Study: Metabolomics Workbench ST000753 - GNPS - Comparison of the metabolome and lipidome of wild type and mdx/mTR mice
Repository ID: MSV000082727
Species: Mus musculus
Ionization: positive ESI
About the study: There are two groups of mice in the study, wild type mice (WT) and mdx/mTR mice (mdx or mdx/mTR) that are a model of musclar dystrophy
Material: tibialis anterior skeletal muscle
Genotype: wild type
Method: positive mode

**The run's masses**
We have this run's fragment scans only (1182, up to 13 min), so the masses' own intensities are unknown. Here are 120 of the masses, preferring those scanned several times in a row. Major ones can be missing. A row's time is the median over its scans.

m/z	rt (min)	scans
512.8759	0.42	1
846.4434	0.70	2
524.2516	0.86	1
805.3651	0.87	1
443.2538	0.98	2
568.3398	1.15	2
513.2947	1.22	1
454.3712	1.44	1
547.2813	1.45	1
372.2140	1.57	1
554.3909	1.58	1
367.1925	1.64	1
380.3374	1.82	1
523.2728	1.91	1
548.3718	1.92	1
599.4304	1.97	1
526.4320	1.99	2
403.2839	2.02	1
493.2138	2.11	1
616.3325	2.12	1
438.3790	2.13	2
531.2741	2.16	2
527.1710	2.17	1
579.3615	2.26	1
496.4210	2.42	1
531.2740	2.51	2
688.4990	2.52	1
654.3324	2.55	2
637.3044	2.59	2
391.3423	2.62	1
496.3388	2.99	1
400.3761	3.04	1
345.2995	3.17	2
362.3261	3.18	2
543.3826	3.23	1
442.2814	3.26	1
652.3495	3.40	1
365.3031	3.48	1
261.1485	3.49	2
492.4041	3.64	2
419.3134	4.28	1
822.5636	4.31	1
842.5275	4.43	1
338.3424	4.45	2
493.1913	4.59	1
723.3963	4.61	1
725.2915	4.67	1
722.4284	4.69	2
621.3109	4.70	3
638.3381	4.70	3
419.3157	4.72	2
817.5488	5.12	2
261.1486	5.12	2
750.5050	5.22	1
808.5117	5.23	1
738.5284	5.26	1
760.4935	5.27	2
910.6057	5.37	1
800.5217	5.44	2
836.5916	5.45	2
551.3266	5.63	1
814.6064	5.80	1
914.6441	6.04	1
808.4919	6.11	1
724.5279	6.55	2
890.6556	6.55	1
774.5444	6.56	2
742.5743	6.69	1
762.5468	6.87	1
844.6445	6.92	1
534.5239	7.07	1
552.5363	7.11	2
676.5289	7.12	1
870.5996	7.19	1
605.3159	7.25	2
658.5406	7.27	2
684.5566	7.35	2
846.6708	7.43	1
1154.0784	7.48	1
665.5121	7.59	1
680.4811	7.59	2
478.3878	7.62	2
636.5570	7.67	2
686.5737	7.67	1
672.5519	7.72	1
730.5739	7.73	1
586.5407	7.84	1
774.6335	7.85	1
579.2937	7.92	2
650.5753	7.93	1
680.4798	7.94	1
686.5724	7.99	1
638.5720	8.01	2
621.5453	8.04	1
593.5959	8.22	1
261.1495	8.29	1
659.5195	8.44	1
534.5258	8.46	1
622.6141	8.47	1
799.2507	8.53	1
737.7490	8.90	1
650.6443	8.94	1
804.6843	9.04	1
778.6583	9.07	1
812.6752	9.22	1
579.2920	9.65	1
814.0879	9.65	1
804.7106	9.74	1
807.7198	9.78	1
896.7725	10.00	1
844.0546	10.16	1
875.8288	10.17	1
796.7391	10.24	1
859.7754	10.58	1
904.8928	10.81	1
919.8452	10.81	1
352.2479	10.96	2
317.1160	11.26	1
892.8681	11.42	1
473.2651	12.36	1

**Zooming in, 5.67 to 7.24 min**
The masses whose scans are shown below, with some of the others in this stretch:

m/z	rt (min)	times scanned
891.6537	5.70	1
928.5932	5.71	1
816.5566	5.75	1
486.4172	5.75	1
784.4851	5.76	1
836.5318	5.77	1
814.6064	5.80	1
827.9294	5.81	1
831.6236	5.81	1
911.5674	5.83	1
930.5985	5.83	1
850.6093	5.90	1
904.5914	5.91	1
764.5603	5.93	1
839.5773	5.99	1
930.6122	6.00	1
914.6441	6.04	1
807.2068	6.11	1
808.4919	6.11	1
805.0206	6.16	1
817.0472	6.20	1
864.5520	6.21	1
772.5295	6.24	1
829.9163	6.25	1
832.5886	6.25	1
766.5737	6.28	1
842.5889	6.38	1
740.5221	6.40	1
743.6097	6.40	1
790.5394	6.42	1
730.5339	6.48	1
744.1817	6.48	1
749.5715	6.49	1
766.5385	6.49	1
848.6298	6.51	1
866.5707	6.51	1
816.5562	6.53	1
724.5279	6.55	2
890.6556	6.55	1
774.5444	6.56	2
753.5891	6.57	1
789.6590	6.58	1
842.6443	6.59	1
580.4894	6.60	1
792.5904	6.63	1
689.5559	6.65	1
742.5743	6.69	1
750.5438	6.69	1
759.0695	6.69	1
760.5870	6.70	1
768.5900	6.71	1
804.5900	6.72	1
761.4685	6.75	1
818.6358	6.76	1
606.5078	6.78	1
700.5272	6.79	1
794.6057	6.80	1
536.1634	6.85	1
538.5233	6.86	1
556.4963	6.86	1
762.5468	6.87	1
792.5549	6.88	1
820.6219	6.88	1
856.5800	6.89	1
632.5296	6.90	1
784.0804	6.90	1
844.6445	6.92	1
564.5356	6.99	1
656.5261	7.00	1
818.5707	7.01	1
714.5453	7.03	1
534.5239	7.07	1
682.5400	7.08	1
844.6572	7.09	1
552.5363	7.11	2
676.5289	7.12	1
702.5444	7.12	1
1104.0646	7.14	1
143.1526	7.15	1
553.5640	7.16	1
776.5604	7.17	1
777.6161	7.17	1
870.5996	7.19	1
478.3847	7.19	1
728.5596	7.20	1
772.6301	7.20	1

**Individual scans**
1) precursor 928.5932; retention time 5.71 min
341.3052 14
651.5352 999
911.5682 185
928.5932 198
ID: Tentatively the lipid PI 40:6 (C49H83O13P, [M+NH4]+). Estimated probability 0.58.
Assigned peaks:
  928.5932 precursor
  911.5682 C49H84O13P+ loss of NH3

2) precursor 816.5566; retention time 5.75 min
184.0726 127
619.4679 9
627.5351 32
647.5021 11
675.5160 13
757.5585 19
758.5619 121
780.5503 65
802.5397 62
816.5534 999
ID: Tentative composition C47H79NO8P+. Estimated probability 0.65.
Assigned peaks:
  816.5534 precursor
  802.5397 C46H77NO8P+ loss of CH2
  758.5619 C46H79O6P+•
  627.5351 C41H71O4+ loss of C6H8NO4P
  619.4679 C34H68O7P+ loss of C13H11NO
  184.0726 C5H15NO4P+

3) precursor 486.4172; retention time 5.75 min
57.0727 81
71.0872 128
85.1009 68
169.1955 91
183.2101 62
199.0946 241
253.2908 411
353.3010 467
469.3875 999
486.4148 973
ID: Small ions: 169.1955 C12H25+, 85.1009 C6H13+.

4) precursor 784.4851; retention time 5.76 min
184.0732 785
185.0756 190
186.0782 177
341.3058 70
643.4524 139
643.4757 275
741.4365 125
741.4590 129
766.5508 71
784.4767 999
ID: Tentative composition C43H72NNaO8P+. Estimated probability 0.68.
Assigned peaks:
  741.4365 C40H65NNaO8P+•
  341.3058 C21H41O3+

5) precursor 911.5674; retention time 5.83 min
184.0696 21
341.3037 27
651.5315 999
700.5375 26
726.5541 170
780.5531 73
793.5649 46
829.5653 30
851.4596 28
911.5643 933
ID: Tentative composition C49H84O13P+. Estimated probability 0.72.
Assigned peaks:
  911.5643 precursor
  726.5541 C42H79O7P+•

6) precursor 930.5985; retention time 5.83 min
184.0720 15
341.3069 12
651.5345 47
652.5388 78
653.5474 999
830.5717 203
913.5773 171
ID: Composition C49H87NO13P+; not identified further. Estimated probability 0.93. Class: Glycerophospholipids. What was isolated is the M+2 isotope of that ion.

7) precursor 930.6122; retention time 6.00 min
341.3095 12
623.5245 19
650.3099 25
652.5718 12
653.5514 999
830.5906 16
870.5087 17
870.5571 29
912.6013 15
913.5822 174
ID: Lipid: PI 40:5 (C49H85O13P, [M+NH4]+). Sum composition; the individual chains are not resolved.
Assigned peaks:
  913.5822 C49H86O13P+ loss of NH3

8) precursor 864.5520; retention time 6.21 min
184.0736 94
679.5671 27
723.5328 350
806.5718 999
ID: Tentative composition C51H79NO8P+. This scan alone may not settle the call.

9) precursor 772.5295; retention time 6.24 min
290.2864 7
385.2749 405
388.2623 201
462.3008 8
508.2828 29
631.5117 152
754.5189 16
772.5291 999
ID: Probably PE O-40:9, C45H74NO7P, as [M+H]+. Estimated probability 0.72.
Assigned peaks:
  772.5291 precursor
  754.5189 C45H73NO6P+ loss of H2O
  631.5117 C43H67O3+ loss of C2H8NO4P
  508.2828 C27H43NO6P+
  385.2749 C25H37O3+

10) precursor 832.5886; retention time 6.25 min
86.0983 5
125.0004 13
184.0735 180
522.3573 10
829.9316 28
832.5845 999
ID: PC 40:7, C48H82NO8P, [M+H]+; phosphatidylcholine by its class-specific fragments.
Assigned peaks:
  832.5845 precursor
  184.0735 C5H15NO4P+
  125.0004 C2H6O4P+

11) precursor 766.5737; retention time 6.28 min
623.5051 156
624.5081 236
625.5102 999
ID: Tentative composition C44H81NO7P+. Estimated probability 0.82.
Assigned peaks:
  623.5051 C41H67O4+

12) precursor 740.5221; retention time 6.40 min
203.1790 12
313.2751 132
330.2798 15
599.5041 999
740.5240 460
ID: Composition C41H75NO8P+; not identified further. Estimated probability 1.00.
Assigned peaks:
  740.5240 precursor
  599.5041 C39H67O4+ loss of C2H8NO4P
  313.2751 C19H37O3+

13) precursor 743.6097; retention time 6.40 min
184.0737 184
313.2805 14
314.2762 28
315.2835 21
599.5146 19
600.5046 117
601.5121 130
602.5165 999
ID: Probably SM 37:2;O2, C42H83N2O6P, as [M+H]+. This scan alone may not settle the call. Estimated probability 0.82.
Assigned peaks:
  184.0737 C5H15NO4P+

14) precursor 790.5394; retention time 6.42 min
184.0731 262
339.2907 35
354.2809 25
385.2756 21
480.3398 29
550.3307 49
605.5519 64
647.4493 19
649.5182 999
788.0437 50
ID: Tentative composition C45H77NO8P+. Estimated probability 0.89.
Assigned peaks:
  649.5182 C43H69O4+ loss of C2H8NO4P
  605.5519 C39H73O4+ loss of C6H4NO4P
  550.3307 C30H49NO6P+
  184.0731 C5H15NO4P+

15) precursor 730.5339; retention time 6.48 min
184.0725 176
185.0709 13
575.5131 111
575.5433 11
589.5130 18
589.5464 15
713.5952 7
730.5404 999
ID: Composition C40H77NO8P+; not identified further. Estimated probability 0.97. Class: Glycerophospholipids.
Assigned peaks:
  730.5404 precursor
  184.0725 C5H15NO4P+

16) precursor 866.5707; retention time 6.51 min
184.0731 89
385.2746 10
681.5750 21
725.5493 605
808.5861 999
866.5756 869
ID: Formula only (level 4): ion C51H81NO8P+; adduct uncertain.
Assigned peaks:
  866.5756 precursor
  725.5493 C49H73O4+ loss of C2H8NO4P
  184.0731 C5H15NO4P+

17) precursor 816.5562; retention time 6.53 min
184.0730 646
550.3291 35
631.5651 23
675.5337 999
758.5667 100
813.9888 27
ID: Tentative composition C47H79NO8P+. Estimated probability 0.62.
Assigned peaks:
  675.5337 C45H71O4+ loss of C2H8NO4P
  184.0730 C5H15NO4P+

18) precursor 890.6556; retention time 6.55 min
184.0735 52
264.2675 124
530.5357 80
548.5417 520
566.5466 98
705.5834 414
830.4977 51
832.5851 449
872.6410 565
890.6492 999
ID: Precursor loses H2O to 872.6410, C12H20O10 to 566.5466.

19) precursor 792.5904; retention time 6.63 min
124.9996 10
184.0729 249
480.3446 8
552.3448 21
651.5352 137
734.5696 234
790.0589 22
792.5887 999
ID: [M+H]+ of PC O-38:6, C46H82NO7P (rule-based lipid annotation). Only the total of carbons and double bonds is known.
Assigned peaks:
  792.5887 precursor
  552.3448 C30H51NO6P+
  184.0729 C5H15NO4P+
  124.9996 C2H6O4P+

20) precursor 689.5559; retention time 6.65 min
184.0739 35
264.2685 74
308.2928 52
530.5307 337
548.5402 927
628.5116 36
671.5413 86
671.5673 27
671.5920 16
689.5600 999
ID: C38H78N2O6P+; most likely C38H77N2O6P as [M+H]+. No structure assigned. Estimated probability 0.98. Class: Organic phosphoric acids and derivatives.
Assigned peaks:
  689.5600 precursor
  548.5402 C36H70NO2+ loss of C2H8NO4P
  530.5307 C36H68NO+
  264.2685 C18H34N+

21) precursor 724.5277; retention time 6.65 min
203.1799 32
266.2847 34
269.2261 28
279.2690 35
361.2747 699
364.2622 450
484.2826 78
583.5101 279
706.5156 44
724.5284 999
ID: Tentatively the lipid PE O-36:5 (C41H74NO7P, [M+H]+). Estimated probability 0.59.
Assigned peaks:
  724.5284 precursor
  706.5156 C41H73NO6P+ loss of H2O
  583.5101 C39H67O3+ loss of C2H8NO4P
  484.2826 C25H43NO6P+
  361.2747 C23H37O3+
  279.2690 C19H35O+
  269.2261 C20H29+
  266.2847 C18H36N+
  203.1799 C15H23+

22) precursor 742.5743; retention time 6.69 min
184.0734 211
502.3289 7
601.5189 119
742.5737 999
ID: Lipid PC O-34:3 (C42H80NO7P, [M+H]+); chains and positions are not fixed. Estimated probability 0.98.
Assigned peaks:
  742.5737 precursor
  601.5189 C39H69O4+
  184.0734 C5H15NO4P+

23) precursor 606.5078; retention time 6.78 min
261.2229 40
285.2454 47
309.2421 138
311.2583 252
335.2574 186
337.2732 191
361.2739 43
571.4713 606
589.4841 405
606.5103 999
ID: Fragments are those of a diacylglycerol. Mass fits DG 34:4, C37H64O5, as [M+NH4]+.
Assigned peaks:
  606.5103 precursor
  589.4841 C37H65O5+ loss of NH3
  571.4713 C37H63O4+ loss of H2O + NH3
  361.2739 C23H37O3+
  337.2732 C21H37O3+
  335.2574 C21H35O3+
  311.2583 C19H35O3+
  309.2421 C19H33O3+

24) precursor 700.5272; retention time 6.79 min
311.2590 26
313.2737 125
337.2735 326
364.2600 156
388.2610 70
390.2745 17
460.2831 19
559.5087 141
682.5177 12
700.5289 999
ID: Tentatively the lipid PE O-34:3 (C39H74NO7P, [M+H]+). Estimated probability 0.56.
Assigned peaks:
  700.5289 precursor
  559.5087 C37H67O3+ loss of C2H8NO4P
  460.2831 C23H43NO6P+
  390.2745 C20H41NO4P+
  388.2610 C20H39NO4P+
  364.2600 C18H39NO4P+
  337.2735 C21H37O3+
  313.2737 C19H37O3+
  311.2590 C19H35O3+

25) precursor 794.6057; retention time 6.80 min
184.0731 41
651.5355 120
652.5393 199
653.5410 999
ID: Tentative composition C46H85NO7P+. This scan alone may not settle the call. Estimated probability 0.79.
Assigned peaks:
  184.0731 C5H15NO4P+

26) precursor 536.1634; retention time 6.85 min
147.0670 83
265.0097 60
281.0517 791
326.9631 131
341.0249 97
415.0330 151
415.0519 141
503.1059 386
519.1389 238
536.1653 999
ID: Likely siloxane background ion. Estimated probability 0.95.

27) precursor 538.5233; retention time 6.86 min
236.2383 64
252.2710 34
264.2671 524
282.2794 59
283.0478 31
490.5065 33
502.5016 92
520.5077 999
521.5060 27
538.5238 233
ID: Cer 18:1;O2/16:0, C34H67NO3, [M+H]+ (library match).
Assigned peaks:
  538.5238 precursor
  520.5077 C34H66NO2+ loss of H2O
  282.2794 C18H36NO+
  264.2671 C18H34N+

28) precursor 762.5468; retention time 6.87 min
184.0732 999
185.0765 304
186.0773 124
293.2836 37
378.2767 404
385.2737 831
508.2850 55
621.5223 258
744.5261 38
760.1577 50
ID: Composition C44H77NO7P+; not identified further. Estimated probability 1.00.
Assigned peaks:
  508.2850 C27H43NO6P+
  385.2737 C25H37O3+
  378.2767 C19H41NO4P+
  184.0732 C5H15NO4P+

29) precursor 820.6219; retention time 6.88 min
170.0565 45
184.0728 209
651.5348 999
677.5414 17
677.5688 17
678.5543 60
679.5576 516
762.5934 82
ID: Tentative composition C48H87NO7P+. Estimated probability 0.70.
Assigned peaks:
  184.0728 C5H15NO4P+

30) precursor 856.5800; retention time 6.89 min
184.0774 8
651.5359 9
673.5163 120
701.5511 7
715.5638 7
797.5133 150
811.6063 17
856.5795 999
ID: C48H84NNaO8P+; most likely C48H84NO8P as [M+Na]+. No structure assigned. Estimated probability 0.88.
Assigned peaks:
  856.5795 precursor
  797.5133 C45H75NaO8P+ loss of C3H9N

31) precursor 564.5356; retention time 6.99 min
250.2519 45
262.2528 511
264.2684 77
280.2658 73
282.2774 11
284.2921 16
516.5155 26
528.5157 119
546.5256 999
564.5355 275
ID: Tentatively the lipid Cer 36:2;O2 (C36H69NO3, [M+H]+). Estimated probability 0.58.
Assigned peaks:
  564.5355 precursor
  546.5256 C36H68NO2+ loss of H2O
  528.5157 C36H66NO+ loss of 2 H2O
  264.2684 C18H34N+
  262.2528 C18H32N+
  250.2519 C17H32N+

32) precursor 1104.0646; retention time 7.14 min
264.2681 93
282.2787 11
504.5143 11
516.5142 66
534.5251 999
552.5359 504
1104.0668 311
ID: Tentative composition C70H139N2O6+. Some main peaks are unassigned, so the spectrum may be mixed.

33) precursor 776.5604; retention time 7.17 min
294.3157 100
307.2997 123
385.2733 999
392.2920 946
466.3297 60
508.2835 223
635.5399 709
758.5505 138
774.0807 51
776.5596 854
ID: Tentatively the lipid PE O-40:7 (C45H78NO7P, [M+H]+). Estimated probability 0.51.
Assigned peaks:
  776.5596 precursor
  758.5505 C45H77NO6P+ loss of H2O
  635.5399 C43H71O3+ loss of C2H8NO4P
  508.2835 C27H43NO6P+
  392.2920 C20H43NO4P+
  307.2997 C21H39O+
  294.3157 C20H40N+

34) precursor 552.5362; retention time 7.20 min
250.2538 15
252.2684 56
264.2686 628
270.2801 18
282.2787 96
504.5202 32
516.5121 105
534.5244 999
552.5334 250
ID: Lipid: Cer 18:1;O2/17:0 (C35H69NO3, [M+H]+). Double-bond positions are not determined.
Assigned peaks:
  552.5334 precursor
  534.5244 C35H68NO2+ loss of H2O
  516.5121 C35H66NO+ loss of 2 H2O
  282.2787 C18H36NO+
  264.2686 C18H34N+
  252.2684 C17H34N+

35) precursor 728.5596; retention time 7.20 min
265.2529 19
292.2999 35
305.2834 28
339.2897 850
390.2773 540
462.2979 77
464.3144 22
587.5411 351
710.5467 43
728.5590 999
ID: Tentatively the lipid PE O-36:3 (C41H78NO7P, [M+H]+). Estimated probability 0.55.
Assigned peaks:
  728.5590 precursor
  710.5467 C41H77NO6P+ loss of H2O
  587.5411 C39H71O3+ loss of C2H8NO4P
  462.2979 C23H45NO6P+
  339.2897 C21H39O3+
  292.2999 C20H38N+

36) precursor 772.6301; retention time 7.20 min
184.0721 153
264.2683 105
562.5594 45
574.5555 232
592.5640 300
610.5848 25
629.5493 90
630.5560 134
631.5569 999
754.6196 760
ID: Composition C44H86NO9+; not identified further. Estimated probability 1.00.
Assigned peaks:
  754.6196 C44H84NO8+ loss of H2O
  630.5560 C41H74O4+•
  629.5493 C41H73O4+
  592.5640 C38H74NO3+ loss of C6H12O6
  574.5555 C38H72NO2+ loss of C6H14O7
  264.2683 C18H34N+

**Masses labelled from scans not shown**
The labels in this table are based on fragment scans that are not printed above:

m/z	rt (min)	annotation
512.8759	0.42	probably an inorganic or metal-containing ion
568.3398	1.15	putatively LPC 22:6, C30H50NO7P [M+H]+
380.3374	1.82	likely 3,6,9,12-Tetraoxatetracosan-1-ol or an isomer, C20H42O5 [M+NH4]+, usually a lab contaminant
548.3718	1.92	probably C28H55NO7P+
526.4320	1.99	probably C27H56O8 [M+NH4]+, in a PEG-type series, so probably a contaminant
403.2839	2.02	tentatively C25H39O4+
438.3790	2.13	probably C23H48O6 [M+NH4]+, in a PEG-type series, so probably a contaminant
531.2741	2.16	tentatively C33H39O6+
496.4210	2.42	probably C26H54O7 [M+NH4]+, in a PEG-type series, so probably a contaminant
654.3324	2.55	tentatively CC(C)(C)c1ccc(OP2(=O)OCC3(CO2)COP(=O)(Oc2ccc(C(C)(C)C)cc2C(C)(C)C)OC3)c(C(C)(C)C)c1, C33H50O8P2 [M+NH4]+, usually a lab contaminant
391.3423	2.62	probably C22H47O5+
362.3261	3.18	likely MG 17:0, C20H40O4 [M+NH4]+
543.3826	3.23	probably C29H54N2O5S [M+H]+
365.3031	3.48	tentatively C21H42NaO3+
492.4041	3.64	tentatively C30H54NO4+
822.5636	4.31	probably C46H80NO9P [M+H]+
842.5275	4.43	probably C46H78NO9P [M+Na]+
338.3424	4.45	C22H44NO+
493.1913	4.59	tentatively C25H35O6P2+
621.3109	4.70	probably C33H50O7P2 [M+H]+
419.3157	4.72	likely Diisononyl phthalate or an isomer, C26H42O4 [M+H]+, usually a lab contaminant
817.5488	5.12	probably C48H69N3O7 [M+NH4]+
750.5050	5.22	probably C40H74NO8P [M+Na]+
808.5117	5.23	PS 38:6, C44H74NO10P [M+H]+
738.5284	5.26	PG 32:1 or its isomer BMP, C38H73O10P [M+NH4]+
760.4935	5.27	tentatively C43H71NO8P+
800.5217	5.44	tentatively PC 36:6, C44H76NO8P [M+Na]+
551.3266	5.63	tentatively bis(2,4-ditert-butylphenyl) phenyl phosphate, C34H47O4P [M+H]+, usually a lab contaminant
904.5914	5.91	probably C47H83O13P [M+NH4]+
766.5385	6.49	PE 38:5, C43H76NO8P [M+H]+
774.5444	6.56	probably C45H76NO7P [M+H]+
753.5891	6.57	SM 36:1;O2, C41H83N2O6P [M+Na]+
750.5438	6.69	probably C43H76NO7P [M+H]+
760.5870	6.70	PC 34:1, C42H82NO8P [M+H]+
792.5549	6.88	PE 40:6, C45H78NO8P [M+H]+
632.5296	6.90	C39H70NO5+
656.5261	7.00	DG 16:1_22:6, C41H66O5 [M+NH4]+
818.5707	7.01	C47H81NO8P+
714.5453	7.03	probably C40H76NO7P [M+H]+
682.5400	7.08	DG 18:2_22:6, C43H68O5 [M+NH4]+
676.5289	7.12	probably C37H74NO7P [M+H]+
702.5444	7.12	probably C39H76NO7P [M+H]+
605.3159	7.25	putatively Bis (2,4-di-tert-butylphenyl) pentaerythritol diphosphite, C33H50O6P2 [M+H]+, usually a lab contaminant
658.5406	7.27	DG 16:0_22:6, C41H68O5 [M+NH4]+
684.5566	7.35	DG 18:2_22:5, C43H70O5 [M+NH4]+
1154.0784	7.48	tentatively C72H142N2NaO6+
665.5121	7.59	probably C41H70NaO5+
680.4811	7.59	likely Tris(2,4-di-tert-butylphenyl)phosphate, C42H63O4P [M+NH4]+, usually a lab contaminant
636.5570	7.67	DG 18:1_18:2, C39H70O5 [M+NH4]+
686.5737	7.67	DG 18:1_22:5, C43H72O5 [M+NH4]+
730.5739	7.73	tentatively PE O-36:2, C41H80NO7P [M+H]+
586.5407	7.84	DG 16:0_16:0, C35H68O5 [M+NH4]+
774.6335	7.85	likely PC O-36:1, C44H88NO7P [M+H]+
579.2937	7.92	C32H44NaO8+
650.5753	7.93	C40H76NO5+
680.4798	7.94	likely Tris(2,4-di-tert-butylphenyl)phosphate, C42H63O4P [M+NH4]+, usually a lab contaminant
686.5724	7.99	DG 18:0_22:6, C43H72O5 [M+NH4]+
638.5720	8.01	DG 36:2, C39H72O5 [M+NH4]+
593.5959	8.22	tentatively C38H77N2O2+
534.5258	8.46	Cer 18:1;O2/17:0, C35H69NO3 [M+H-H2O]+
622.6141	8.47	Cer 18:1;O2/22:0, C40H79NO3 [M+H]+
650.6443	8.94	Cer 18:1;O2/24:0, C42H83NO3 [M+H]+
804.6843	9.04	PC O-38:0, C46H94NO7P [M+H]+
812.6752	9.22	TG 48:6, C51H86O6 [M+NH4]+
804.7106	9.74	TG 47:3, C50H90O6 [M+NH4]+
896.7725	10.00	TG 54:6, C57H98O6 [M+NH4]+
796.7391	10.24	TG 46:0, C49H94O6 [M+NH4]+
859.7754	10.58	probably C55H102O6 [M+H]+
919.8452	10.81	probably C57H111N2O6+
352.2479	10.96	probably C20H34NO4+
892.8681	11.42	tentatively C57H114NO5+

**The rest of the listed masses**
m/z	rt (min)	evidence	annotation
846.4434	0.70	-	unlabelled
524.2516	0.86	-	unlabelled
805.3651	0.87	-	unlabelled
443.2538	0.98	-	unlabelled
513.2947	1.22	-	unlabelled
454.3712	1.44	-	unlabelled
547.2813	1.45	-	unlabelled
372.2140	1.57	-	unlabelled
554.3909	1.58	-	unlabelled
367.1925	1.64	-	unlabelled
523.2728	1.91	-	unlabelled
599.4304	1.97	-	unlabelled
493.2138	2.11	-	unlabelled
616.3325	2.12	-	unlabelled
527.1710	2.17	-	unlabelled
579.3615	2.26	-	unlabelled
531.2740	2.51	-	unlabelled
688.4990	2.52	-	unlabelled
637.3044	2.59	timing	probably [M+H]+ of the molecule that gives 654.3324 (C33H50O8P2), usually a lab contaminant
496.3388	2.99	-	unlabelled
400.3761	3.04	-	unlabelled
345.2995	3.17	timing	probably [M+H]+ of the molecule that gives 362.3261 (likely MG 17:0)
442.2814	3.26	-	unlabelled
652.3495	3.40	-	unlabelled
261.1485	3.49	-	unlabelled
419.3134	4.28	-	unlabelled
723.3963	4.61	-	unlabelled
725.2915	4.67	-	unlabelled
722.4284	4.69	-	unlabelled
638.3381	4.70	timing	probably [M+NH4]+ of the molecule that gives 621.3109 (C33H50O7P2)
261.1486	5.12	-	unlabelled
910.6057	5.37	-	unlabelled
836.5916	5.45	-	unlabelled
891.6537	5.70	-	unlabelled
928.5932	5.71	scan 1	tentatively PI 40:6, C49H83O13P [M+NH4]+
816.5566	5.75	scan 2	tentatively C47H79NO8P+
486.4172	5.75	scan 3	unlabelled
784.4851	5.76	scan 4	tentatively C43H72NNaO8P+
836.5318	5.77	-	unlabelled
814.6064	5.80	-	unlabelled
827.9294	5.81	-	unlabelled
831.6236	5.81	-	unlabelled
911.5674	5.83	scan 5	tentatively C49H84O13P+
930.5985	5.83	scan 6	perhaps an isotope peak of C49H87NO13P+
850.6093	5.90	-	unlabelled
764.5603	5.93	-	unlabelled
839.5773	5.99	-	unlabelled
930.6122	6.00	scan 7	PI 40:5, C49H85O13P [M+NH4]+
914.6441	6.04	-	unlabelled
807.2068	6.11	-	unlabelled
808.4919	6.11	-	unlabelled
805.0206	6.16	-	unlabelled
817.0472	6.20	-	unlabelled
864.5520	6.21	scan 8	tentatively C51H79NO8P+
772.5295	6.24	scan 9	likely PE O-40:9, C45H74NO7P [M+H]+
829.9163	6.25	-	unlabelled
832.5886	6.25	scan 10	PC 40:7, C48H82NO8P [M+H]+
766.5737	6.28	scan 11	tentatively C44H81NO7P+
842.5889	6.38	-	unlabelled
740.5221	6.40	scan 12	C41H75NO8P+
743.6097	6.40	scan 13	likely SM 37:2;O2, C42H83N2O6P [M+H]+
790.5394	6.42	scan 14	tentatively C45H77NO8P+
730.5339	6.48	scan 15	C40H77NO8P+
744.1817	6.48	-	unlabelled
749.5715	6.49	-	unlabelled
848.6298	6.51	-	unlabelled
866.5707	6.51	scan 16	C51H81NO8P+
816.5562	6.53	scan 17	tentatively C47H79NO8P+
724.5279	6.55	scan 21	tentatively PE O-36:5, C41H74NO7P [M+H]+
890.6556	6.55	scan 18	unlabelled
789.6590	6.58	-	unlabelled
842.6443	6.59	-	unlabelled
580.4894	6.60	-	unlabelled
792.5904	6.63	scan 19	PC O-38:6, C46H82NO7P [M+H]+
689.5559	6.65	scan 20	probably C38H77N2O6P [M+H]+
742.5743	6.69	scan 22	PC O-34:3, C42H80NO7P [M+H]+
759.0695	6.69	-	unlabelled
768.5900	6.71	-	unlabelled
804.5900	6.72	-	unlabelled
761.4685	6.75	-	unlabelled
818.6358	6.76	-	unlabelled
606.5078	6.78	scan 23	DG 34:4, C37H64O5 [M+NH4]+
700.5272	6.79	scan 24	tentatively PE O-34:3, C39H74NO7P [M+H]+
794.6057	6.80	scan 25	tentatively C46H85NO7P+
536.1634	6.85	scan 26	probably a siloxane background ion
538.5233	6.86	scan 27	putatively Cer 18:1;O2/16:0, C34H67NO3 [M+H]+
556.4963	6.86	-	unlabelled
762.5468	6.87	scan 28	C44H77NO7P+
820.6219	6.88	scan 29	tentatively C48H87NO7P+
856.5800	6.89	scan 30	probably C48H84NO8P [M+Na]+
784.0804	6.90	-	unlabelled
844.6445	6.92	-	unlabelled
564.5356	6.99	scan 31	tentatively Cer 36:2;O2, C36H69NO3 [M+H]+
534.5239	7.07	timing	probably [M+H-H2O]+ of the molecule that gives 552.5363 (Cer 18:1;O2/17:0)
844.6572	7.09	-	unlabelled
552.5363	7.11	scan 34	Cer 18:1;O2/17:0, C35H69NO3 [M+H]+
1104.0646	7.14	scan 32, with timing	probably [2M+H]+ of the molecule that gives 552.5363 (Cer 18:1;O2/17:0)
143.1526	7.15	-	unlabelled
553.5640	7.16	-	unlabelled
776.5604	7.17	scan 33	tentatively PE O-40:7, C45H78NO7P [M+H]+
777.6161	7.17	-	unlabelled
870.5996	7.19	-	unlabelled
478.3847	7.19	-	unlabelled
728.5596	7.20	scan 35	tentatively PE O-36:3, C41H78NO7P [M+H]+
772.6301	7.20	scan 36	C44H86NO9+
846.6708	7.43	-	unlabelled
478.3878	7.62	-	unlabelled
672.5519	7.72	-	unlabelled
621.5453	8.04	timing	probably [M+H]+ of the molecule that gives 638.5720 (DG 36:2)
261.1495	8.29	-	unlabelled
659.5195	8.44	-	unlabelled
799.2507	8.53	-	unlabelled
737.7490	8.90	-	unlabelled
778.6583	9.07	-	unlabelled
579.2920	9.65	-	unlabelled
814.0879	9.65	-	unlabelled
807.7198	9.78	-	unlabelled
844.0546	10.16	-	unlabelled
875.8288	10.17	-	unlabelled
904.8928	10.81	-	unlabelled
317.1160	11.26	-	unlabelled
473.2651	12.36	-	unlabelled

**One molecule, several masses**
- At 2.55 min, 2 masses probably come from one molecule, tentatively CC(C)(C)c1ccc(OP2(=O)OCC3(CO2)COP(=O)(Oc2ccc(C(C)(C)C)cc2C(C)(C)C)OC3)c(C(C)(C)C)c1 (C33H50O8P2), usually a lab contaminant: 654.3324 [M+NH4]+ and 637.3044 [M+H]+.
- At 3.18 min, 2 masses probably come from one molecule, likely MG 17:0 (C20H40O4): 362.3261 [M+NH4]+ and 345.2995 [M+H]+.
- At 4.70 min, 2 masses probably come from one molecule, C33H50O7P2: 621.3109 [M+H]+ and 638.3381 [M+NH4]+.
- At 7.11 min, 3 masses probably come from one molecule, Cer 18:1;O2/17:0 (C35H69NO3): 552.5363 [M+H]+, 534.5239 [M+H-H2O]+ and 1104.0646 [2M+H]+.
- At 8.01 min, 2 masses probably come from one molecule, DG 36:2 (C39H72O5): 638.5720 [M+NH4]+ and 621.5453 [M+H]+.